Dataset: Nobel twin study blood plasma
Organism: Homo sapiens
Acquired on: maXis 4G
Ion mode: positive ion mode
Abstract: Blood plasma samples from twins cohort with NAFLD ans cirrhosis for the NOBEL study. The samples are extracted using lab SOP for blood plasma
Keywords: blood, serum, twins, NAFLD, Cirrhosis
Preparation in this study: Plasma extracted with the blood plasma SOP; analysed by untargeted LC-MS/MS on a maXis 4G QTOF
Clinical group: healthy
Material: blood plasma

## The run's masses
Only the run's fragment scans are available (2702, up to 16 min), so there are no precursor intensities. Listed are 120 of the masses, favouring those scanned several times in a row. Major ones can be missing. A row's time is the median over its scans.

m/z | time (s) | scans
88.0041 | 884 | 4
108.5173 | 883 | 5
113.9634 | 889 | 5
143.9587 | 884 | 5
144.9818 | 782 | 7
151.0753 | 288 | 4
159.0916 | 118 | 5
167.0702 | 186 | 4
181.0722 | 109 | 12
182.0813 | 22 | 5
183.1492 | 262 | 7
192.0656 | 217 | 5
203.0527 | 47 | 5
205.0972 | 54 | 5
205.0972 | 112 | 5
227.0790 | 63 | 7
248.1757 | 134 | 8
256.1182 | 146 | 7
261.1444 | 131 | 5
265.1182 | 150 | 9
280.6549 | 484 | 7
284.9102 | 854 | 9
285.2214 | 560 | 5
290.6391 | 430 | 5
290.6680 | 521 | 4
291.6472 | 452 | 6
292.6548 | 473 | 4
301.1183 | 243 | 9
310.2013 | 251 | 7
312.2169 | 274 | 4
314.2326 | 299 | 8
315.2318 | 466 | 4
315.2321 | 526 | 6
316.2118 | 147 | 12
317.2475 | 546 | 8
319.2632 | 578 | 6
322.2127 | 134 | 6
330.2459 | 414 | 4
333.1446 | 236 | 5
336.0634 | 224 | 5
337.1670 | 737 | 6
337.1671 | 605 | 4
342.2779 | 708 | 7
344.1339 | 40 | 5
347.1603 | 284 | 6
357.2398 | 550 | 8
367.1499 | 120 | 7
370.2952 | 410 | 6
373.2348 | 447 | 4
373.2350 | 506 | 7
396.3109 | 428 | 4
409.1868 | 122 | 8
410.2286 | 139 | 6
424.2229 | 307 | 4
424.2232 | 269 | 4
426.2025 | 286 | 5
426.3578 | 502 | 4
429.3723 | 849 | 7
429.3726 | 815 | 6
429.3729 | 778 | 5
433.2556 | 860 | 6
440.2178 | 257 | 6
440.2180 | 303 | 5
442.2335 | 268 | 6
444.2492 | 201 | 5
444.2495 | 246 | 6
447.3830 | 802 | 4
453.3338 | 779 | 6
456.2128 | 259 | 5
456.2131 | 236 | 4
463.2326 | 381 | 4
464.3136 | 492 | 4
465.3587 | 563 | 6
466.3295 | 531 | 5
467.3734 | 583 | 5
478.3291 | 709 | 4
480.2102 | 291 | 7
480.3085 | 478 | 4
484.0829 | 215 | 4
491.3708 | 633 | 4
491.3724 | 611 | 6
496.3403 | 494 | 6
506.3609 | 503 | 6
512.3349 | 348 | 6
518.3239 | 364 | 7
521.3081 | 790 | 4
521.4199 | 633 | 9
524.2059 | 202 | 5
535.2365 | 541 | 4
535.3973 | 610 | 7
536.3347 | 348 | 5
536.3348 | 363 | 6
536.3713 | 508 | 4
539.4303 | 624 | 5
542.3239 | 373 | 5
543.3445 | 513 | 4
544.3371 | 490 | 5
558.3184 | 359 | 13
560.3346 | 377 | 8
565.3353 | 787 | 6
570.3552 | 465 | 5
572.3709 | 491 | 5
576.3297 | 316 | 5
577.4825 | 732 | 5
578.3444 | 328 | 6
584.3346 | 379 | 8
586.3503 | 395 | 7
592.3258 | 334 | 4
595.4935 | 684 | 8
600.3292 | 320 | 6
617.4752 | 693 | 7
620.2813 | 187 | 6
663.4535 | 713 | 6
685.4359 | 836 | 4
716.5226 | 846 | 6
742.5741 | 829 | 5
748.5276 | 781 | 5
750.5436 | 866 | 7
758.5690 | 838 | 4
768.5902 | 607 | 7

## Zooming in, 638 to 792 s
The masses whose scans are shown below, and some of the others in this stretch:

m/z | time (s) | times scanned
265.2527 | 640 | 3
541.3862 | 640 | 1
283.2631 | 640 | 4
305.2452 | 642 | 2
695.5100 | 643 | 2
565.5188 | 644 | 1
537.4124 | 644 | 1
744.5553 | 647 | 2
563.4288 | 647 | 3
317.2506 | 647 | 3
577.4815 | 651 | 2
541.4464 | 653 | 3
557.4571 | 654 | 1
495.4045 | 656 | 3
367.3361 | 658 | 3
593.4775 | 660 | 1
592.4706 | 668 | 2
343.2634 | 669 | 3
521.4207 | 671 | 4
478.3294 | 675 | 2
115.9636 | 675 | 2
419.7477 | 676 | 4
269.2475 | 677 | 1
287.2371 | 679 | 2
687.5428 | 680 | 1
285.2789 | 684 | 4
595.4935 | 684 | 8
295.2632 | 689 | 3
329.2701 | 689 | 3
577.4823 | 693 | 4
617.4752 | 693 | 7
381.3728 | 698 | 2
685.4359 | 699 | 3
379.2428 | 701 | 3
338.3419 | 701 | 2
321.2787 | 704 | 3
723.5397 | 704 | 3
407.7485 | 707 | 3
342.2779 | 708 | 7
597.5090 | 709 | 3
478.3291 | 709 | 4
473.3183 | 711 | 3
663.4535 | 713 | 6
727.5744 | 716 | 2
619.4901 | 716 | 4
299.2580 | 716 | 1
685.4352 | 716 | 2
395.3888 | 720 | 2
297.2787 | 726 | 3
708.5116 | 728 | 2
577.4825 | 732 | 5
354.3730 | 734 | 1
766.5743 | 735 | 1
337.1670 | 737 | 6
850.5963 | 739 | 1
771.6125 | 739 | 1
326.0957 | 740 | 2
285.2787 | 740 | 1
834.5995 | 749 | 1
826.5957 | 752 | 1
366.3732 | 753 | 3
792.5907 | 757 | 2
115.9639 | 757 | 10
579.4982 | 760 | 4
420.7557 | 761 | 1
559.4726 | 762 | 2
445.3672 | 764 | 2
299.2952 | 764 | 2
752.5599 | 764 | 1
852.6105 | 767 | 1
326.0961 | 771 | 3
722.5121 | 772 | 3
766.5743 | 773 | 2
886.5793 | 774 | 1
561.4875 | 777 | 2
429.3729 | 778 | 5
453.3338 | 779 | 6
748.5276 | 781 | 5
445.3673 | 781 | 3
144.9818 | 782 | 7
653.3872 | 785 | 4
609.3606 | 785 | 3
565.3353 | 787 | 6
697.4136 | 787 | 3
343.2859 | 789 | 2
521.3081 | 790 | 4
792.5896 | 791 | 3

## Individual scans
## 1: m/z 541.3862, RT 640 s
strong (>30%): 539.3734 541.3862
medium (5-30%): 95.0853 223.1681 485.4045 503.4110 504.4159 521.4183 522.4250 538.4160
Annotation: Best ion formula, uncertain: C32H54NaO5+. Another ion of the same compound would help confirm this.

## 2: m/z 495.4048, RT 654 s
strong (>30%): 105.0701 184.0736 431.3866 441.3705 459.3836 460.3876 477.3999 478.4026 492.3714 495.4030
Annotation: Precursor loses 2 H2O to 459.3836. Low-mass fragments fit 105.0701 C8H9+. No confident formula. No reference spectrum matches.

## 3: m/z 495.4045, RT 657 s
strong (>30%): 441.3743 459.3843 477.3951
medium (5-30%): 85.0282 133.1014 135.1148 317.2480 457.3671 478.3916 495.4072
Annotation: Best ion formula, uncertain: C30H55O5+.

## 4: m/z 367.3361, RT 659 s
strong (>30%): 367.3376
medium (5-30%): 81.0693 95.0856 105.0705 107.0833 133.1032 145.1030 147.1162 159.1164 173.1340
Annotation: Low-mass fragments fit 159.1164 C12H15+, 147.1162 C11H15+, 95.0856 C7H11+, 81.0693 C6H9+. No confident formula. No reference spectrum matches.

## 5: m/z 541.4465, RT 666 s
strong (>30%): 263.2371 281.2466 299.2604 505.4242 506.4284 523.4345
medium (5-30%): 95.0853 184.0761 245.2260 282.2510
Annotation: Ion C32H61O6+, likely [M+H]+ of C32H60O6; structure open.
Peak formulas, by exact mass:
  95.0853: C7H11+
  245.2260: C18H29+
  263.2371: C18H31O+
  281.2466: C18H33O2+
  505.4242: C32H57O4+
  523.4345: C32H59O5+

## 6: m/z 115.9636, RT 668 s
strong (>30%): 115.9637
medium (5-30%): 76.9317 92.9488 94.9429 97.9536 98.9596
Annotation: Likely inorganic or metal-containing ion.

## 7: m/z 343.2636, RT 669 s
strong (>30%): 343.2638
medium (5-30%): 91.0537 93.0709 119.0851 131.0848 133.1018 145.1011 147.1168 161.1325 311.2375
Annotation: The ion is C23H35O2+.
Peak formulas, by exact mass:
  91.0537: C7H7+
  119.0851: C9H11+
  131.0848: C10H11+
  133.1018: C10H13+
  145.1011: C11H13+
  147.1168: C11H15+
  161.1325: C12H17+
  343.2638: precursor

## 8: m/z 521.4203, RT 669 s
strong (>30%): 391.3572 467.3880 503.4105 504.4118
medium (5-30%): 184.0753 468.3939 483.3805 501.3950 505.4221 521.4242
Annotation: The ion is C32H57O5+. A better scan would help confirm this.

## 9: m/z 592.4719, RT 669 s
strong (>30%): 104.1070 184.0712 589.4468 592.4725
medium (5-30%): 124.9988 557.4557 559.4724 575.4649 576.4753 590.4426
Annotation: Low-mass fragments fit 104.1070 C5H14NO+. Often a marker: 104.1070 (choline); isomers are possible. No confident formula. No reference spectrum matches.

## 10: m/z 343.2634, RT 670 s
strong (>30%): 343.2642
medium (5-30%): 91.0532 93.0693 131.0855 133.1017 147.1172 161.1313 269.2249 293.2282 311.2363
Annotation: The ion is C23H35O2+. A better scan would help confirm this.
Peak formulas, by exact mass:
  91.0532: C7H7+
  93.0693: C7H9+
  131.0855: C10H11+
  133.1017: C10H13+
  147.1172: C11H15+
  161.1313: C12H17+
  269.2249: C20H29+
  311.2363: C22H31O+
  343.2642: precursor

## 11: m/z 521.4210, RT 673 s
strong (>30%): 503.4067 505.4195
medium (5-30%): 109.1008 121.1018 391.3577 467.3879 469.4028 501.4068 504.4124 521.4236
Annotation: Best ion formula, uncertain: C32H57O5+. A better scan would help confirm this.

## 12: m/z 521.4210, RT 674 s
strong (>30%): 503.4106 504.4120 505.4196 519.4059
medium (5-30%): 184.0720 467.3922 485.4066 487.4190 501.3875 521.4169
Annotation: The ion is C32H57O5+. A better scan would help confirm this.

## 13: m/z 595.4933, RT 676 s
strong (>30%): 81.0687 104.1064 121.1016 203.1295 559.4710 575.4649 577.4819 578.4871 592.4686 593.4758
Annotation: Precursor loses H2O to 577.4819, 2 H2O to 559.4710. Low-mass fragments fit 104.1064 C5H14NO+. Often a marker: 104.1064 (choline); isomers are possible. No confident formula. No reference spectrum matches.

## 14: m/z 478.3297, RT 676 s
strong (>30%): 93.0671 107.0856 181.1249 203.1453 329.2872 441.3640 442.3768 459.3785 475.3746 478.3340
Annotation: Best ion formula, uncertain: C24H49NO6P+. A better scan would help confirm this.

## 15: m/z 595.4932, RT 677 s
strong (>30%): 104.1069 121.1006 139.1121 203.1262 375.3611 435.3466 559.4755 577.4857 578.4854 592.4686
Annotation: Low-mass fragments fit 121.1006 C9H13+, 104.1069 C5H14NO+. Often a marker: 104.1069 (choline); isomers are possible. No confident formula. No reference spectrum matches.

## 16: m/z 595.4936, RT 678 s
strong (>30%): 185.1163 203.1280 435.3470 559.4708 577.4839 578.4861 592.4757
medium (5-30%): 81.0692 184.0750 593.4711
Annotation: Best ion formula, uncertain: C36H67O6+.

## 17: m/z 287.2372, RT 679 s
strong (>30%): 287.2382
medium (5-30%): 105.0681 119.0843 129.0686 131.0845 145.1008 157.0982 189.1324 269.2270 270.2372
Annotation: Precursor loses H2O to 269.2270. Low-mass fragments fit 145.1008 C11H13+. No confident formula. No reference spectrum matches.

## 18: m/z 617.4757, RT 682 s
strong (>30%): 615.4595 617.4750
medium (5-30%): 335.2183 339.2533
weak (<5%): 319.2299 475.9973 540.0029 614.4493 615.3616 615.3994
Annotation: Best ion formula, uncertain: C36H66NaO6+. A better scan would help confirm this.

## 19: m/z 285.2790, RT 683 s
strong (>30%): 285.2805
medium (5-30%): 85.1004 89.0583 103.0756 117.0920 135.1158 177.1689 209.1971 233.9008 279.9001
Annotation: Low-mass fragments fit 103.0756 C5H11O2+. No confident formula. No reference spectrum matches.

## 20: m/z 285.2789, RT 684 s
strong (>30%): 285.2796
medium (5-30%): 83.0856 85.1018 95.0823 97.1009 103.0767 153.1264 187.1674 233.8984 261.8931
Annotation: The ion is C18H37O2+.

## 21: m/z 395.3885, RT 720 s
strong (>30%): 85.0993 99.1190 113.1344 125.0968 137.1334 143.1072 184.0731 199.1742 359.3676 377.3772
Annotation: Precursor loses H2O to 377.3772, 2 H2O to 359.3676. No confident formula. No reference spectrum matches.

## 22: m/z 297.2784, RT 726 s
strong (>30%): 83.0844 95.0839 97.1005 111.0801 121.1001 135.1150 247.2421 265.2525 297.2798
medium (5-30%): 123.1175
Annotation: The ion is C19H37O2+. A better scan would help confirm this.
Peak formulas, by exact mass:
  83.0844: C6H11+
  97.1005: C7H13+
  111.0801: C7H11O+
  121.1001: C9H13+
  123.1175: C9H15+
  247.2421: C18H31+
  265.2525: C18H33O+
  297.2798: precursor

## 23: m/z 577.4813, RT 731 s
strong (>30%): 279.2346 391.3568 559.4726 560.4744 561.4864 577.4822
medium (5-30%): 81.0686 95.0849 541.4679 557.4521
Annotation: Best ion formula, uncertain: C36H65O5+. A better scan would help confirm this.

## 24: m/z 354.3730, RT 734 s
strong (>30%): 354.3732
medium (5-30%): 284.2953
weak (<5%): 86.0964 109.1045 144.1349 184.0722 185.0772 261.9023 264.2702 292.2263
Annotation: Best ion formula, uncertain: C23H48NO+.

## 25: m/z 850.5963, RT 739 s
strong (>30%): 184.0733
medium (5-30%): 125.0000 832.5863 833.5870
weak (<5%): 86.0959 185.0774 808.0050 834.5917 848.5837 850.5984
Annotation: Probably PC 40:6;O, C48H84NO9P, as [M+H]+.
Peak formulas, by exact mass:
  125.0000: C2H6O4P+
  184.0733: C5H15NO4P+
  850.5984: precursor

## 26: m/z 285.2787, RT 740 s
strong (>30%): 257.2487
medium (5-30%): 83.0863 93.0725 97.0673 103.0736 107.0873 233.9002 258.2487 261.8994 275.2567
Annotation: Best ion formula, uncertain: C18H37O2+. Much of the strong signal is not assigned to this ion.

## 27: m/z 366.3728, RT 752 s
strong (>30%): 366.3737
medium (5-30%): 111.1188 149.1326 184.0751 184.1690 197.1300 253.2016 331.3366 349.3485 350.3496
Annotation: Low-mass fragments fit 149.1326 C11H17+. No confident formula. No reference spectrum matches.

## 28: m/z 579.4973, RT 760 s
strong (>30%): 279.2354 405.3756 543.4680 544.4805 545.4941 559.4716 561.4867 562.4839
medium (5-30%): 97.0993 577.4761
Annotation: Best ion formula, uncertain: C36H67O5+.

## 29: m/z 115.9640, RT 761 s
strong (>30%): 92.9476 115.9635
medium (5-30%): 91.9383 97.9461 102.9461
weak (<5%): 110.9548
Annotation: Likely inorganic or metal-containing ion.

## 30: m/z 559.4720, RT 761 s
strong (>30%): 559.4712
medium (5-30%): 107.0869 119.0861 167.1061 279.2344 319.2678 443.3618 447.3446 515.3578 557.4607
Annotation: Best ion formula, uncertain: C36H63O4+. A better scan would help confirm this.

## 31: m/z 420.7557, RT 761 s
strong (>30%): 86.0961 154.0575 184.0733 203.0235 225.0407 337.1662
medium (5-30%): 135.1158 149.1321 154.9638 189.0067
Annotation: Low-mass fragments fit 149.1321 C11H17+, 86.0961 C5H12N+. No confident formula. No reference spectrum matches.

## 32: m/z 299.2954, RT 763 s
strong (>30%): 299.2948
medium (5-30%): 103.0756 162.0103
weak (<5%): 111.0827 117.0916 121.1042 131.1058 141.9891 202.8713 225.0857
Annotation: Best ion formula, uncertain: C19H39O2+. A better scan would help confirm this.

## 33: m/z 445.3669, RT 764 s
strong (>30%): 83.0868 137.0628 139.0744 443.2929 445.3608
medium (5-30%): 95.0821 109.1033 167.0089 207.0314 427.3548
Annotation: Precursor loses H2O to 427.3548. No confident formula. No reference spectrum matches.

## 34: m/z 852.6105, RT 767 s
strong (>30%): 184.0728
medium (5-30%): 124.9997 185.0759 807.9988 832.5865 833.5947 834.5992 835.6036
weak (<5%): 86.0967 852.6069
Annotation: Ion C48H87NO9P+, likely [M+H]+ of C48H86NO9P; structure open. Likely class: Glycerophospholipids.
Peak formulas, by exact mass:
  86.0967: C5H12N+
  124.9997: C2H6O4P+
  184.0728: C5H15NO4P+
  834.5992: C48H85NO8P+
  852.6069: precursor

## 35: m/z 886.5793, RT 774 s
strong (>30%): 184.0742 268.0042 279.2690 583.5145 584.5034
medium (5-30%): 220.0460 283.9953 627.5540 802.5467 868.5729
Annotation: Best ion formula, uncertain: C47H85NO12P+. A better scan would help confirm this.

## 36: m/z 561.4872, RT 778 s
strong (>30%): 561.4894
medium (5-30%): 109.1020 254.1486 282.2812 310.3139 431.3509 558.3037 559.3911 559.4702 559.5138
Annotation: Best ion formula, uncertain: C36H65O4+. A better scan would help confirm this.

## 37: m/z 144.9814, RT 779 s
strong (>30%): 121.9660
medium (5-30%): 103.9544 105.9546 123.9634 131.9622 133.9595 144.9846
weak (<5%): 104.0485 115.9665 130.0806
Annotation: Likely inorganic or metal-containing ion.

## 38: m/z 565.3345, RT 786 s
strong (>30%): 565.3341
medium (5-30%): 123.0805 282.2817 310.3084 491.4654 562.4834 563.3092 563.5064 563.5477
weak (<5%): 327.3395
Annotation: Low-mass fragments fit 123.0805 C8H11O+. No confident formula. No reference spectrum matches.

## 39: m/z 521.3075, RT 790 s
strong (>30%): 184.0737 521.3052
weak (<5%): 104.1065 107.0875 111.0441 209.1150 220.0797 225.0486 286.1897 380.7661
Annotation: Likely siloxane background ion. A better scan would help confirm this.

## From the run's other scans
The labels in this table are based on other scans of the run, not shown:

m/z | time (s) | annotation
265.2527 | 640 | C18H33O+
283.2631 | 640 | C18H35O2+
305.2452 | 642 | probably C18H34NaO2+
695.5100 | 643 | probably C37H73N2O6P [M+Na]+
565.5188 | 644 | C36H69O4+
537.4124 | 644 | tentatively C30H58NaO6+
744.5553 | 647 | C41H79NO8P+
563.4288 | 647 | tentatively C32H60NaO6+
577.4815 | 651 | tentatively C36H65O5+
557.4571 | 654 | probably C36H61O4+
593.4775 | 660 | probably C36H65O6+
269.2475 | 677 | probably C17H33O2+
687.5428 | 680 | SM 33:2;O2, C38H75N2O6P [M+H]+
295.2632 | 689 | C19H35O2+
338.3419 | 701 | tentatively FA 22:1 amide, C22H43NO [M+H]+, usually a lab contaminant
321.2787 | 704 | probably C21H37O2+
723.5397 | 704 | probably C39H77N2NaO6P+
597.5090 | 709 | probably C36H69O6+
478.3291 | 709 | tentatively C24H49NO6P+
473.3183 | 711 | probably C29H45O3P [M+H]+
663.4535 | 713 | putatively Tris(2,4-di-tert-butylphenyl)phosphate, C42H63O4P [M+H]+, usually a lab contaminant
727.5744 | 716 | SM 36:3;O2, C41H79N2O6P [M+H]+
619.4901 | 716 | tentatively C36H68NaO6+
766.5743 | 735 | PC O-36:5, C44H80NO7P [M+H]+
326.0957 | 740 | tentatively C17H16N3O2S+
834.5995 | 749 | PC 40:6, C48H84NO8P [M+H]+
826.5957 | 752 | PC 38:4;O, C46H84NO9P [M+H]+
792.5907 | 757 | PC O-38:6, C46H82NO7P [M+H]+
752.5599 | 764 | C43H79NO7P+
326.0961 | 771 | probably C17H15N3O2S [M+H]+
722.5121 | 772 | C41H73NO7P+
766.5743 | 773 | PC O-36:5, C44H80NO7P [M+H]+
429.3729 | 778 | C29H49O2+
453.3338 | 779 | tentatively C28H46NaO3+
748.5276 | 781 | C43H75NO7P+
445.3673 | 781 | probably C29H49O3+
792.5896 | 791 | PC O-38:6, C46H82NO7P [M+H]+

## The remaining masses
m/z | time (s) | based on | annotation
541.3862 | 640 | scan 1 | tentatively C32H54NaO5+
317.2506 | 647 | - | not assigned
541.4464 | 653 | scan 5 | probably C32H60O6 [M+H]+
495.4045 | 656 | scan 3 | tentatively C30H55O5+
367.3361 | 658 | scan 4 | not assigned
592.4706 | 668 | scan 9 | not assigned
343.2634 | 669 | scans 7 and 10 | C23H35O2+
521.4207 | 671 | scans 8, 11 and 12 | probably C32H57O5+
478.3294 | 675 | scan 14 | tentatively C24H49NO6P+
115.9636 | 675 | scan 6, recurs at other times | probably an inorganic or metal-containing ion (perhaps background, or a peak's tail)
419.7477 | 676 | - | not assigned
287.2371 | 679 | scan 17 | not assigned
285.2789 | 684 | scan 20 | probably C18H37O2+
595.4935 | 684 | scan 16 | tentatively C36H67O6+
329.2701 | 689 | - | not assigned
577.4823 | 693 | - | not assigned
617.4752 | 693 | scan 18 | tentatively C36H66NaO6+
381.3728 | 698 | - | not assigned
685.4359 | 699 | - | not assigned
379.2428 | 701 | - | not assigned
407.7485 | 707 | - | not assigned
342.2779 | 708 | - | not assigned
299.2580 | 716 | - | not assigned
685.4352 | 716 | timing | probably [M+Na]+ of the molecule that gives 663.4535 (putatively Tris(2,4-di-tert-butylphenyl)phosphate), usually a lab contaminant
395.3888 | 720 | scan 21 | not assigned
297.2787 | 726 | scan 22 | probably C19H37O2+
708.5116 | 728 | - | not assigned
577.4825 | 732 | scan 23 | tentatively C36H65O5+
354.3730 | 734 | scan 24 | tentatively C23H48NO+
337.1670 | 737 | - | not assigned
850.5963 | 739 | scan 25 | likely PC 40:6;O, C48H84NO9P [M+H]+
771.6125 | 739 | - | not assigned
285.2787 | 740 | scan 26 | tentatively C18H37O2+ (the spectrum may be mixed)
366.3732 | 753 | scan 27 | not assigned
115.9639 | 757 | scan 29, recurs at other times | probably an inorganic or metal-containing ion (perhaps background, or a peak's tail)
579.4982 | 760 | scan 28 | tentatively C36H67O5+
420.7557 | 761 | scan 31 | not assigned
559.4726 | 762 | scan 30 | tentatively C36H63O4+
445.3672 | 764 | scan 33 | not assigned
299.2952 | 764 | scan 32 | tentatively C19H39O2+
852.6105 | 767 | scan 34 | probably C48H86NO9P [M+H]+
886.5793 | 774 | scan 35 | tentatively C47H85NO12P+
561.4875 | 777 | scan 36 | tentatively C36H65O4+
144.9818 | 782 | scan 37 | probably an inorganic or metal-containing ion
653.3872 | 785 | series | likely a PEG-type polymer or detergent, one of a series with steps of C2H4O
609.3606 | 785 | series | likely a PEG-type polymer or detergent, one of a series with steps of C2H4O
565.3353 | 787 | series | likely a PEG-type polymer or detergent, one of a series with steps of C2H4O
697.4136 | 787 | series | likely a PEG-type polymer or detergent, one of a series with steps of C2H4O
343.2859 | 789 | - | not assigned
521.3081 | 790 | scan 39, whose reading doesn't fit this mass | likely a PEG-type polymer or detergent, one of a series with steps of C2H4O

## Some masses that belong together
- At 713 s, 2 masses probably come from one molecule, putatively Tris(2,4-di-tert-butylphenyl)phosphate (C42H63O4P), usually a lab contaminant: 663.4535 [M+H]+ and 685.4352 [M+Na]+.